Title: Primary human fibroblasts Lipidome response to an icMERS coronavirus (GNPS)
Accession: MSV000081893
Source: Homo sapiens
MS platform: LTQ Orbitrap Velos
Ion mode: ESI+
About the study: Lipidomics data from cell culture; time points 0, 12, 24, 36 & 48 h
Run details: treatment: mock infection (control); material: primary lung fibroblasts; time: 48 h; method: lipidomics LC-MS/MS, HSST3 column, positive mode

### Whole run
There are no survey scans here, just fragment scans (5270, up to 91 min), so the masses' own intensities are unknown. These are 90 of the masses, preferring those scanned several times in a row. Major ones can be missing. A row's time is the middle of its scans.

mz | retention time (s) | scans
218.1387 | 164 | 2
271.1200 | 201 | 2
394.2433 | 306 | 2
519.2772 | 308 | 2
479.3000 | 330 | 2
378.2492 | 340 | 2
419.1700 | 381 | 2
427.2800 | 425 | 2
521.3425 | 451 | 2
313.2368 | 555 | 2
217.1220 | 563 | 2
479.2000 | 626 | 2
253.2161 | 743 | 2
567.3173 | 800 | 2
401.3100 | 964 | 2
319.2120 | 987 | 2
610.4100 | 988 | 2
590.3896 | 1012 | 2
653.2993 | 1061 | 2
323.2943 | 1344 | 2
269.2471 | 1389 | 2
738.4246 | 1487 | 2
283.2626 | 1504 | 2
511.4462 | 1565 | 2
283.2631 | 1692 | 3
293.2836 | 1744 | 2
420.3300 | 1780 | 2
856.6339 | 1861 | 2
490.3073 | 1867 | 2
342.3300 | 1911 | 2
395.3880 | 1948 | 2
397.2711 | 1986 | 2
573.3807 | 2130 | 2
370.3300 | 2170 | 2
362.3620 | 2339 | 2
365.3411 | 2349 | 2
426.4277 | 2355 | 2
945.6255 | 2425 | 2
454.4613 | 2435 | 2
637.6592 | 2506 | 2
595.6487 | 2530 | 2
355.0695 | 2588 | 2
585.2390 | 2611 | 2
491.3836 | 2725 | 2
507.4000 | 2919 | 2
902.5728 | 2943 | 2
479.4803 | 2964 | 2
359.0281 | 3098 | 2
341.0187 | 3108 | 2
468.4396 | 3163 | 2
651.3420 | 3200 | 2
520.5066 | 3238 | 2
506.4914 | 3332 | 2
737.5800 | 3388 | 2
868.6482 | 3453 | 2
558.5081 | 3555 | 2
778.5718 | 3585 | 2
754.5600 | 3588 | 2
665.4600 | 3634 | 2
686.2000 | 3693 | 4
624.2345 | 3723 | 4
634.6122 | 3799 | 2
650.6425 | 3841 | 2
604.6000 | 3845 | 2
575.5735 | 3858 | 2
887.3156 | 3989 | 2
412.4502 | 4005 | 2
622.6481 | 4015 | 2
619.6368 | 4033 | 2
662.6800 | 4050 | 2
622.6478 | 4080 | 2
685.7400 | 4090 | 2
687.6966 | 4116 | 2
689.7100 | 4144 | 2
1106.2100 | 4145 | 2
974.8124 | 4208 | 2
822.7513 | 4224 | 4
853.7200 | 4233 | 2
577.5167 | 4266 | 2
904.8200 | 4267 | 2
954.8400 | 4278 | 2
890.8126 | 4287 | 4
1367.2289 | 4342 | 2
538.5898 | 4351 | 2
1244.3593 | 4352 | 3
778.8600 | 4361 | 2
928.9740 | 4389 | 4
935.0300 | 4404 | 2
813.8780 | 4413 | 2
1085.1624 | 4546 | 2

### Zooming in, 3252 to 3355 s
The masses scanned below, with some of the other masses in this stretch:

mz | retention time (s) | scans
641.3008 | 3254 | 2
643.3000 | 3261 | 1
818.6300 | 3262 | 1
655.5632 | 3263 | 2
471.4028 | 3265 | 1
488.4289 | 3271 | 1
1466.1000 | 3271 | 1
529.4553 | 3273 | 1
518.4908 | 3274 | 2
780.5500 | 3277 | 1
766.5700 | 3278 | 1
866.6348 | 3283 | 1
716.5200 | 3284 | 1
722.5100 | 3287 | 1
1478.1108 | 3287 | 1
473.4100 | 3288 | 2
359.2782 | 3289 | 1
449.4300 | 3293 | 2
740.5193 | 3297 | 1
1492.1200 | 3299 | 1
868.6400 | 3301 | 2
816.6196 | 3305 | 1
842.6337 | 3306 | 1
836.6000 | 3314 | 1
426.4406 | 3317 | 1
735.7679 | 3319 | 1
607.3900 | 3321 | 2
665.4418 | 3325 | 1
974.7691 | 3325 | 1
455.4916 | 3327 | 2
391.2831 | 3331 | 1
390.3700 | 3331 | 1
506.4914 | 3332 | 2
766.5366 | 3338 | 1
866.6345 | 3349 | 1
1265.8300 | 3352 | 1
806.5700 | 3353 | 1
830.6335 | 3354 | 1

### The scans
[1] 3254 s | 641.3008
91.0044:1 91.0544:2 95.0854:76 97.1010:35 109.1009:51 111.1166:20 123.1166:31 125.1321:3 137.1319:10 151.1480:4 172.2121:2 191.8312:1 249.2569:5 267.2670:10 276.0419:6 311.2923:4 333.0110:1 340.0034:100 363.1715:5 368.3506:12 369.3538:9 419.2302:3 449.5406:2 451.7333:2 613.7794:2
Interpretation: By mass alone: 137.1319 C10H17+, 123.1166 C9H15+, 111.1166 C8H15+, 109.1009 C8H13+, 97.1010 C7H13+, 95.0854 C7H11+. No confident formula. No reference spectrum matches.

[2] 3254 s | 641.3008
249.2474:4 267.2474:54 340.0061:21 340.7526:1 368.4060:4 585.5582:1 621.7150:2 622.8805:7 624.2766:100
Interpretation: Precursor loses NH3 to 624.2766. Formula candidates: C35H43F2N2O7+ 0.38. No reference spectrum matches.

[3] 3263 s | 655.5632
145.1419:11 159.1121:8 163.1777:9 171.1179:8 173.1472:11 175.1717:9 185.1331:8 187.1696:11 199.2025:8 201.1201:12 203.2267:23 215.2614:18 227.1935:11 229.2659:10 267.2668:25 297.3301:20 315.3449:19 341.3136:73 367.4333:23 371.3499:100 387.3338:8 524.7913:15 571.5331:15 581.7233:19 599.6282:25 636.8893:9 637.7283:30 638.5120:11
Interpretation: Ion formula C43H75O4+; adduct and structure open. A better scan would help confirm this.

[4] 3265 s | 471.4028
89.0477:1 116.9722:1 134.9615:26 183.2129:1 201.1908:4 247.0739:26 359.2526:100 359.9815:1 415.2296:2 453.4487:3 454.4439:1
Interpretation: Ion formula C28H55O5+; adduct and structure open. A better scan would help confirm this. Much of the strong signal is not assigned to this ion.

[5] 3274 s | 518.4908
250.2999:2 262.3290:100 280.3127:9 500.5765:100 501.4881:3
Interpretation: Ion formula C34H64NO2+; adduct and structure open. A better scan would help confirm this. Much of the strong signal is not assigned to this ion.

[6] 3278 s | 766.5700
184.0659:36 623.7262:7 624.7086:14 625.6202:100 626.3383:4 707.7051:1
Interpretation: Ion formula probably C44H81NO7P+. A better scan would help confirm this.

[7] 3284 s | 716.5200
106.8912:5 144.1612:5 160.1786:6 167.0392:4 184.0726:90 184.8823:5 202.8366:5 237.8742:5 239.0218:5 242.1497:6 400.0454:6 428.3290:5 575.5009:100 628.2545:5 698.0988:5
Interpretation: Ion formula C39H75NO8P+; adduct and structure open.
Peaks: 184.0726 C5H15NO4P+; 242.1497 C9H25NO4P+; 428.3290 C24H47NO3P+; 575.5009 C37H67O4+

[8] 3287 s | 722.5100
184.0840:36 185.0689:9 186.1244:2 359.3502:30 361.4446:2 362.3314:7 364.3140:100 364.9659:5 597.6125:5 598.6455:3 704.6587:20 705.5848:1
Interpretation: Ion formula C41H73NO7P+; adduct and structure open. A better scan would help confirm this.
Peaks: 359.3502 C22H47O3+

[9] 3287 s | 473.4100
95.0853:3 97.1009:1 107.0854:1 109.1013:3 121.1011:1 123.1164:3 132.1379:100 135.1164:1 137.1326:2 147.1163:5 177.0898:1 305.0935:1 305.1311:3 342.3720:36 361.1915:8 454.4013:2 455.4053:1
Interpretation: Formula candidates: C30H53N2O2+ 0.60. The first would be C30H52N2O2 as [M+H]+. If C30H53N2O2+: fragment formulas: 342.3720 C22H48NO+, 147.1163 C11H15+, 132.1379 C7H18NO+. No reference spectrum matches.

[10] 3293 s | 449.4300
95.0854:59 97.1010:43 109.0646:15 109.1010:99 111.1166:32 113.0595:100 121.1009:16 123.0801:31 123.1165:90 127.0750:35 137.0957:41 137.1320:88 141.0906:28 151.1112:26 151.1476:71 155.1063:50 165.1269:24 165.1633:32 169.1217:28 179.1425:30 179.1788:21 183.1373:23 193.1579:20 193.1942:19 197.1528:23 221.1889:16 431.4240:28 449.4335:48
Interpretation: By mass alone: 165.1633 C12H21+, 151.1476 C11H19+, 137.1320 C10H17+, 123.1165 C9H15+, 121.1009 C9H13+, 111.1166 C8H15+, 109.1010 C8H13+, 97.1010 C7H13+, 95.0854 C7H11+. No confident formula. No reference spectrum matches.

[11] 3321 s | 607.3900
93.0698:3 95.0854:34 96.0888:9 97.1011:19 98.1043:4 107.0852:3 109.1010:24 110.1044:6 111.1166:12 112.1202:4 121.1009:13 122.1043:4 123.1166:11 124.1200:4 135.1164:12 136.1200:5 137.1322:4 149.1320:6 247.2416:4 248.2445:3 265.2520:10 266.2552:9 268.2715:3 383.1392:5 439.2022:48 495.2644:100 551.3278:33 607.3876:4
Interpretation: Likely formula C38H55O4P ([M+H]+, ion C38H56O4P+).
Candidates for C38H55O4P [M+H]+, with the chance of each: CC(C)(C)c1ccc(OP(=O)(Oc2ccc(C(C)(C)C)cc2C(C)(C)C)Oc2ccc(C(C)(C)C)cc2C(C)(C)C)cc1 (in silico), p=0.15; (2-tert-butylphenyl) bis(2,4-ditert-butylphenyl) phosphate, CC(C)(C)c1ccc(OP(=O)(Oc2ccccc2C(C)(C)C)Oc2ccc(C(C)(C)C)cc2C(C)(C)C)c(C(C)(C)C)c1, p=0.06; other, p=0.79
Peaks: 95.0854 C7H11+; 97.1011 C7H13+; 109.1010 C8H13+; 111.1166 C8H15+; 121.1009 C9H13+; 123.1166 C9H15+; 135.1164 C10H15+; 149.1320 C11H17+; 265.2520 C18H33O+; 383.1392 C22H24O4P+; 439.2022 C26H32O4P+; 495.2644 C30H40O4P+; 551.3278 C34H48O4P+ loss of C4H8; 607.3876 C38H56O4P+ (precursor)

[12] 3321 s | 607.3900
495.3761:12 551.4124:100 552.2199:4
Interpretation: Ion formula probably C38H56O4P+. A better scan would help confirm this.

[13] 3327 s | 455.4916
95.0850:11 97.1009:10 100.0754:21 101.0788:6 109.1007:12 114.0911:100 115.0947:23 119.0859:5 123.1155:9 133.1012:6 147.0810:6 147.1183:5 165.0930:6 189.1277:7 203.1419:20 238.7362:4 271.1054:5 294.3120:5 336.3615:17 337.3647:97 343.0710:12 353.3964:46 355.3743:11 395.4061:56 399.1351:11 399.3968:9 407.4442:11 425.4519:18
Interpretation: By mass alone: 133.1012 C10H13+, 109.1007 C8H13+, 97.1009 C7H13+, 95.0850 C7H11+. No confident formula. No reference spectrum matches.

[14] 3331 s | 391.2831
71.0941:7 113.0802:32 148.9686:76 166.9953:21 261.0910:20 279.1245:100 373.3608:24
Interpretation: Ion formula probably C24H39O4+. A better scan would help confirm this.

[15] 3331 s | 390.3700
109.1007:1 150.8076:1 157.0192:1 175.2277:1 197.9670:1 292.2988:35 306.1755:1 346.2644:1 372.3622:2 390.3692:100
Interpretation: Formula candidates: C26H48NO+ 0.84. The first would be C26H47NO as [M+H]+. If C26H48NO+: fragments: 372.3622 C26H46N+, 292.2988 C20H38N+. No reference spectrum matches.

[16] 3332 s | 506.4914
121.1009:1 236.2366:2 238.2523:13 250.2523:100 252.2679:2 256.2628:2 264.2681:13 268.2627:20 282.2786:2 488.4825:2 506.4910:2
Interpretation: Likely formula C33H65NO3 ([M+H-H2O]+, ion C33H64NO2+). Class: Sphingolipids.
Peaks: 238.2523 C16H32N+; 250.2523 C17H32N+; 264.2681 C18H34N+; 268.2627 C17H34NO+; 506.4910 C33H64NO2+ (precursor)

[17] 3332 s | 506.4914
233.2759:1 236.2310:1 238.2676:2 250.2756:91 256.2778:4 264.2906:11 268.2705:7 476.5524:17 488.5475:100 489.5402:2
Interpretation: Ion formula C33H64NO2+; adduct and structure open. A better scan would help confirm this. Much of the strong signal is not assigned to this ion.

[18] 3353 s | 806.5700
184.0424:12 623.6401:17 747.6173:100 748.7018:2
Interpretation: Ion formula probably C46H81NO8P+. Much of the strong signal is not assigned to this ion.

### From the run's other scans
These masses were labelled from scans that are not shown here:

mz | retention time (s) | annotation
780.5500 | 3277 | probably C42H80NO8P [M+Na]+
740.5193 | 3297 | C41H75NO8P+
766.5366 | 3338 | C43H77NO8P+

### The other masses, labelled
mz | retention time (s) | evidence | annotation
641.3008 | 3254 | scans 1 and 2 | unassigned
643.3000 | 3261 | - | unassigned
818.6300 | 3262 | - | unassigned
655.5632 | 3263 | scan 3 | probably C43H75O4+
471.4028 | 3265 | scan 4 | probably C28H55O5+ (the spectrum may be mixed)
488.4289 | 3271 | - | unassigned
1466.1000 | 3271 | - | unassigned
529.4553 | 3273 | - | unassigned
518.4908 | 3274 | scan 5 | probably C34H64NO2+ (the spectrum may be mixed)
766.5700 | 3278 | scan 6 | tentatively C44H81NO7P+
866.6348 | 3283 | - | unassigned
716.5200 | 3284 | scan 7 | C39H75NO8P+
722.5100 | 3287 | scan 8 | probably C41H73NO7P+
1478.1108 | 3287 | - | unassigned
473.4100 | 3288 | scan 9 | unassigned
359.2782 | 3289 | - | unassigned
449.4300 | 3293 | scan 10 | unassigned
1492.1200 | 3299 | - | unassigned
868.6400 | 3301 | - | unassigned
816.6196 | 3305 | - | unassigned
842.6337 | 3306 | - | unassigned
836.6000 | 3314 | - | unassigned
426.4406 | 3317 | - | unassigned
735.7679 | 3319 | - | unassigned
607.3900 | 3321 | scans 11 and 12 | probably C38H55O4P [M+H]+
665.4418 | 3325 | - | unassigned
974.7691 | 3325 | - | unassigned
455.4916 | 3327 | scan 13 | unassigned
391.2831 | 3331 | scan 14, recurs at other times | tentatively C24H39O4+ (perhaps background, or a peak's tail)
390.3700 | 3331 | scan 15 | unassigned
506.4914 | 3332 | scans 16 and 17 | probably C33H65NO3 [M+H-H2O]+
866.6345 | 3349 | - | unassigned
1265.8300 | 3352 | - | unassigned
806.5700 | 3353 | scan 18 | tentatively C46H81NO8P+ (the spectrum may be mixed)
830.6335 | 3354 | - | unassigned